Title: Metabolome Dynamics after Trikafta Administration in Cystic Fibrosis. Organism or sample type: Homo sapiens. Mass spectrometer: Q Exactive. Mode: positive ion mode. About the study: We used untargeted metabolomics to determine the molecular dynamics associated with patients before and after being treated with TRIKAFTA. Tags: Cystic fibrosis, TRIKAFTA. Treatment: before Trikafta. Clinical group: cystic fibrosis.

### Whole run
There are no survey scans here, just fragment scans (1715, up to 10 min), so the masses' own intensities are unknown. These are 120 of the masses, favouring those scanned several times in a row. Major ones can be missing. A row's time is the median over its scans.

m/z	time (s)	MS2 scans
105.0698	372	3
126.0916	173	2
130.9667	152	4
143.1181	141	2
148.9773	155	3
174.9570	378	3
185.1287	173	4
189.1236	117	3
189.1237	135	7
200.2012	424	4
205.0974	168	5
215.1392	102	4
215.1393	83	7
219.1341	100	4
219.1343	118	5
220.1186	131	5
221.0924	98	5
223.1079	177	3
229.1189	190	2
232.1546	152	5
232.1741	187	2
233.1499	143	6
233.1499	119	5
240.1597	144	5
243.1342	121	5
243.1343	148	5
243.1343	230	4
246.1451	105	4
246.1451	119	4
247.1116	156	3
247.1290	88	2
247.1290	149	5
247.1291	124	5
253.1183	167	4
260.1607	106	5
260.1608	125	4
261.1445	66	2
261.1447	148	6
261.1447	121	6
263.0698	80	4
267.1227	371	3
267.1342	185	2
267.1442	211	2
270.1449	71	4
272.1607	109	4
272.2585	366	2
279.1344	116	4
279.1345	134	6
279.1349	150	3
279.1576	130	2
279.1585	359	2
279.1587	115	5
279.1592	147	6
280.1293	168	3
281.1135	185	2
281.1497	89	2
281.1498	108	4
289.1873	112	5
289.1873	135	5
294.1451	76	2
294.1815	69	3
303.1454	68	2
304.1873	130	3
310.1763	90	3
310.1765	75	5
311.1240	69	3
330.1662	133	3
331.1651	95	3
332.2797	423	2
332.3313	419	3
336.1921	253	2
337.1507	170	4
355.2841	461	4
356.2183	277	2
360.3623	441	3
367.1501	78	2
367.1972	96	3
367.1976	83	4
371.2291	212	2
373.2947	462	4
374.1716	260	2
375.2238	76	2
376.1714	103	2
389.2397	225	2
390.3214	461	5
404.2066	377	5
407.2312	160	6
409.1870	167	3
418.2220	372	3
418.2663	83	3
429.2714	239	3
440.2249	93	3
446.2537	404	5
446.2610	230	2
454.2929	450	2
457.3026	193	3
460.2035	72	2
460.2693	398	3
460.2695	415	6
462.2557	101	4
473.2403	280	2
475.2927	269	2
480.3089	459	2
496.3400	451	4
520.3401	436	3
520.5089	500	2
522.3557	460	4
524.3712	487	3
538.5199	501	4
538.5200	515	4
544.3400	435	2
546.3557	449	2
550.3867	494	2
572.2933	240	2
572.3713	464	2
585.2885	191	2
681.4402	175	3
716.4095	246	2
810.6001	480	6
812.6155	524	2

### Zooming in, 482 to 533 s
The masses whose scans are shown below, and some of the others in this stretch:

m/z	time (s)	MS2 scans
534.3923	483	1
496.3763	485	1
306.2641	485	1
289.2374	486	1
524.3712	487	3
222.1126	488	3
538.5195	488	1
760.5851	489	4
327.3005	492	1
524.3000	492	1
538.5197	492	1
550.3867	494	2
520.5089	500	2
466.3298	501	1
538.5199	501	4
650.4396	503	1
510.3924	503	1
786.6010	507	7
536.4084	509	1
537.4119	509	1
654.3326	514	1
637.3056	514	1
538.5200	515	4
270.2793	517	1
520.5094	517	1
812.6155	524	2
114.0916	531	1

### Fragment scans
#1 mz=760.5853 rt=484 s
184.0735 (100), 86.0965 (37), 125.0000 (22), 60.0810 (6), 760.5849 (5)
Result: phosphatidylcholine; PC 34:1; C42H82NO8P; [M+H]+. Sum composition; the individual chains are not resolved.
Fragment ions:
  60.0810 = C3H10N+
  86.0965 = C5H12N+
  125.0000 = C2H6O4P+
  184.0735 = C5H15NO4P+
  760.5849 = precursor

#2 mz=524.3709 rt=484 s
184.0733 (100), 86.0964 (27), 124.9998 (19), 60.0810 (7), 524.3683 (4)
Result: Lipid: LPC 18:0 (C26H54NO7P, [M+H]+). The spectrum gives chain length, not branching or attachment site.
Fragment ions:
  60.0810 = C3H10N+
  86.0964 = C5H12N+
  124.9998 = C2H6O4P+
  184.0733 = C5H15NO4P+
  524.3683 = precursor

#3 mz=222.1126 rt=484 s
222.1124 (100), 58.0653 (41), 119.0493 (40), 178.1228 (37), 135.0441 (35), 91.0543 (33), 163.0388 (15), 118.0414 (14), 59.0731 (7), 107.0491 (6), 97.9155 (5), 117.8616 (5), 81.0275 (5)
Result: Ion formula C12H16NO3+; adduct and structure open. Confidence 1.00.
Fragment ions:
  58.0653 = C3H8N+
  91.0543 = C7H7+
  107.0491 = C7H7O+
  118.0414 = C8H6O+•
  119.0493 = C8H7O+
  135.0441 = C8H7O2+ loss of C4H9NO
  163.0388 = C9H7O3+ loss of C3H9N
  178.1228 = C11H16NO+ loss of CO2
  222.1124 = precursor

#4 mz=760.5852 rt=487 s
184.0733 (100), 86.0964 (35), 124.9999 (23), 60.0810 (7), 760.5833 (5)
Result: Level 3: PC 34:1 | C42H82NO8P | [M+H]+.
Fragment ions:
  60.0810 = C3H10N+
  86.0964 = C5H12N+
  124.9999 = C2H6O4P+
  184.0733 = C5H15NO4P+
  760.5833 = precursor

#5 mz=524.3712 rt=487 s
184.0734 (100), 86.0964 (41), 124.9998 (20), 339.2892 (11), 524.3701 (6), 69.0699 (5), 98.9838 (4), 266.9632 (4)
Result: lysophosphatidylcholine; LPC 18:0; C26H54NO7P; [M+H]+.
Fragment ions:
  69.0699 = C5H9+
  86.0964 = C5H12N+
  98.9838 = H4O4P+
  124.9998 = C2H6O4P+
  184.0734 = C5H15NO4P+
  339.2892 = C21H39O3+
  524.3701 = precursor

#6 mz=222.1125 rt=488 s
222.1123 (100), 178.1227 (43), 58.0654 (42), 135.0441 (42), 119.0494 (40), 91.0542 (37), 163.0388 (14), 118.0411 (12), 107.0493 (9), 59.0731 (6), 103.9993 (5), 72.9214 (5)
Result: Ion formula C12H16NO3+; adduct and structure open. Confidence 1.00.
Fragment ions:
  58.0654 = C3H8N+
  91.0542 = C7H7+
  107.0493 = C7H7O+
  118.0411 = C8H6O+•
  119.0494 = C8H7O+
  135.0441 = C8H7O2+ loss of C4H9NO
  163.0388 = C9H7O3+ loss of C3H9N
  178.1227 = C11H16NO+ loss of CO2
  222.1123 = precursor

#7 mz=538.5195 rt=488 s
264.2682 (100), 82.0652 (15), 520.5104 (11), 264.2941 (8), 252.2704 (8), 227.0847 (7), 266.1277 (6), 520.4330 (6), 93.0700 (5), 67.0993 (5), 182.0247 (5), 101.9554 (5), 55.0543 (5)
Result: C34H68NO3+; most likely C34H67NO3 as [M+H]+. No structure assigned. Confidence 1.00.
Fragment ions:
  55.0543 = C4H7+
  82.0652 = C5H8N+
  93.0700 = C7H9+
  264.2682 = C18H34N+
  520.5104 = C34H66NO2+ loss of H2O

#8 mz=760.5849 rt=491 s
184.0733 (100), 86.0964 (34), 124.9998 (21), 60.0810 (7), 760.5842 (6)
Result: Level 3: PC 34:1 | C42H82NO8P | [M+H]+.
Fragment ions:
  60.0810 = C3H10N+
  86.0964 = C5H12N+
  124.9998 = C2H6O4P+
  184.0733 = C5H15NO4P+
  760.5842 = precursor

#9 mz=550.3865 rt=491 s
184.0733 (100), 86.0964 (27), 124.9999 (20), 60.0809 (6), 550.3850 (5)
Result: Lipid LPC 20:1 (C28H56NO7P, [M+H]+); chains and positions are not fixed. Confidence 0.95.
Fragment ions:
  60.0809 = C3H10N+
  86.0964 = C5H12N+
  124.9999 = C2H6O4P+
  184.0733 = C5H15NO4P+
  550.3850 = precursor

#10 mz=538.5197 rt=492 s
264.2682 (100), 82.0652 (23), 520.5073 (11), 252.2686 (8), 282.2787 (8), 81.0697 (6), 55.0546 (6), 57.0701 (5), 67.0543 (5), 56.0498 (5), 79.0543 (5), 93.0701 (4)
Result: Level 3: Cer 18:1;O2/16:0 | C34H67NO3 | [M+H]+.
Fragment ions:
  55.0546 = C4H7+
  56.0498 = C3H6N+
  57.0701 = C4H9+
  67.0543 = C5H7+
  79.0543 = C6H7+
  81.0697 = C6H9+
  82.0652 = C5H8N+
  93.0701 = C7H9+
  252.2686 = C17H34N+
  264.2682 = C18H34N+
  282.2787 = C18H36NO+
  520.5073 = C34H66NO2+ loss of H2O

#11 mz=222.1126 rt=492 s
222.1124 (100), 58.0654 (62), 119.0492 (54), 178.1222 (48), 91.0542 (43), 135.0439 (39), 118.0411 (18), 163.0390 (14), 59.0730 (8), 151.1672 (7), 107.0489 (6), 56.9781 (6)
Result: Ion formula C12H16NO3+; adduct and structure open. Confidence 1.00.
Fragment ions:
  58.0654 = C3H8N+
  91.0542 = C7H7+
  107.0489 = C7H7O+
  118.0411 = C8H6O+•
  119.0492 = C8H7O+
  135.0439 = C8H7O2+ loss of C4H9NO
  163.0390 = C9H7O3+ loss of C3H9N
  178.1222 = C11H16NO+ loss of CO2
  222.1124 = precursor

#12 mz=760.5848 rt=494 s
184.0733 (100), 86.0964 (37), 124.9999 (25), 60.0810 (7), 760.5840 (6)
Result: PC 34:1, C42H82NO8P, [M+H]+; phosphatidylcholine by its class-specific fragments. Only the total of carbons and double bonds is known.
Fragment ions:
  60.0810 = C3H10N+
  86.0964 = C5H12N+
  124.9999 = C2H6O4P+
  184.0733 = C5H15NO4P+
  760.5840 = precursor

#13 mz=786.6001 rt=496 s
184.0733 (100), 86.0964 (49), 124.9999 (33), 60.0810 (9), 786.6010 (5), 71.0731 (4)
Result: Lipid: PC 36:2 (C44H84NO8P, [M+H]+). Sum composition; the individual chains are not resolved.
Fragment ions:
  60.0810 = C3H10N+
  86.0964 = C5H12N+
  124.9999 = C2H6O4P+
  184.0733 = C5H15NO4P+
  786.6010 = precursor

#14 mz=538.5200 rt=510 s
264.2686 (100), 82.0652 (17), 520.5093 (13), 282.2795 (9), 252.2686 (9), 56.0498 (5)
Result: Fragments are those of a ceramide. Mass fits Cer 18:1;O2/16:0, C34H67NO3, as [M+H]+.
Fragment ions:
  56.0498 = C3H6N+
  82.0652 = C5H8N+
  252.2686 = C17H34N+
  264.2686 = C18H34N+
  282.2795 = C18H36NO+
  520.5093 = C34H66NO2+ loss of H2O

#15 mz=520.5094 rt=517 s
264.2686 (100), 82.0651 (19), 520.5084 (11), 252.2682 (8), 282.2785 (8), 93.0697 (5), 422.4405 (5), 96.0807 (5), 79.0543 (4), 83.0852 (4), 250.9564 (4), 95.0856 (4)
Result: Elutes with scan 14, and the two masses fit one molecule, C34H67NO3, as [M+H]+ there and [M+H-H2O]+ here. The ion is then C34H66NO2+.
Fragment ions:
  79.0543 = C6H7+
  82.0651 = C5H8N+
  83.0852 = C6H11+
  93.0697 = C7H9+
  95.0856 = C7H11+
  96.0807 = C6H10N+
  252.2682 = C17H34N+
  264.2686 = C18H34N+
  282.2785 = C18H36NO+
  520.5084 = precursor

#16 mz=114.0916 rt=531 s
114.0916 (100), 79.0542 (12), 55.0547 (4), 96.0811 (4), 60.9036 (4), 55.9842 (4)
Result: Ion formula C6H12NO+; adduct and structure open. Confidence 1.00.
Fragment ions:
  55.0547 = C4H7+ loss of C2H5NO
  79.0542 = C6H7+ loss of H2O + NH3
  96.0811 = C6H10N+ loss of H2O
  114.0916 = precursor

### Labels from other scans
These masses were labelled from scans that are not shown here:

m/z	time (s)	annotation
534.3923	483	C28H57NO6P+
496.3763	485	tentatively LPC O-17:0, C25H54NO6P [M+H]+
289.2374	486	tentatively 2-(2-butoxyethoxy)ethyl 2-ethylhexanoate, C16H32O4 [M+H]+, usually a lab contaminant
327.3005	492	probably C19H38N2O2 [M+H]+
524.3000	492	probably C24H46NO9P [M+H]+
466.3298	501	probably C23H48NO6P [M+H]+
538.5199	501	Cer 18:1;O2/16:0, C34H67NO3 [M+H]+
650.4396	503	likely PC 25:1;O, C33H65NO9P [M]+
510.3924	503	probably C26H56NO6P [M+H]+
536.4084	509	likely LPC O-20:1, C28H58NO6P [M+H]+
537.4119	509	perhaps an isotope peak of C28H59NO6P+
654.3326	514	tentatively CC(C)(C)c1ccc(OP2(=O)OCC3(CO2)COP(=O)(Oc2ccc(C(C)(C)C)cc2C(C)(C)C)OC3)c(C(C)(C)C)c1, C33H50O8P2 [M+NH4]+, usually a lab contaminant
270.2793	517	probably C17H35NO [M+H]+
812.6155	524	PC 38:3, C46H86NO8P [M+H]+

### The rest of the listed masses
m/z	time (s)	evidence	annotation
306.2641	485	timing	probably [M+NH4]+ of the molecule that gives 289.2374 (tentatively 2-(2-butoxyethoxy)ethyl 2-ethylhexanoate), usually a lab contaminant
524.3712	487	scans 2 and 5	LPC 18:0, C26H54NO7P [M+H]+
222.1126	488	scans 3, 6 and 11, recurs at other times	C12H16NO3+ (perhaps background, or a peak's tail)
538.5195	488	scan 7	probably C34H67NO3 [M+H]+
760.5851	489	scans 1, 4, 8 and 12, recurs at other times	PC 34:1, C42H82NO8P [M+H]+ (perhaps background, or a peak's tail)
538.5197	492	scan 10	Cer 18:1;O2/16:0, C34H67NO3 [M+H]+
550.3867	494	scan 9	LPC 20:1, C28H56NO7P [M+H]+
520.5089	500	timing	probably [M+H-H2O]+ of the molecule that gives 538.5199 (Cer 18:1;O2/16:0)
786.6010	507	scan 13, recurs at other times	PC 36:2, C44H84NO8P [M+H]+ (perhaps background, or a peak's tail)
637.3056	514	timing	probably [M+H]+ of the molecule that gives 654.3326 (C33H50O8P2), usually a lab contaminant
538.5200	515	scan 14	Cer 18:1;O2/16:0, C34H67NO3 [M+H]+
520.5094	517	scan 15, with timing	probably [M+H-H2O]+ of the molecule that gives 538.5200 (Cer 18:1;O2/16:0)
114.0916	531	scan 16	C6H12NO+

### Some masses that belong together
- At 486 s, 2 masses probably come from one molecule, tentatively 2-(2-butoxyethoxy)ethyl 2-ethylhexanoate (C16H32O4), usually a lab contaminant: 289.2374 [M+H]+ and 306.2641 [M+NH4]+.
- At 501 s, 2 masses probably come from one molecule, Cer 18:1;O2/16:0 (C34H67NO3): 538.5199 [M+H]+ and 520.5089 [M+H-H2O]+.
- At 514 s, 2 masses probably come from one molecule, tentatively CC(C)(C)c1ccc(OP2(=O)OCC3(CO2)COP(=O)(Oc2ccc(C(C)(C)C)cc2C(C)(C)C)OC3)c(C(C)(C)C)c1 (C33H50O8P2), usually a lab contaminant: 654.3326 [M+NH4]+ and 637.3056 [M+H]+.
- At 515 s, 2 masses probably come from one molecule, Cer 18:1;O2/16:0 (C34H67NO3): 538.5200 [M+H]+ and 520.5094 [M+H-H2O]+.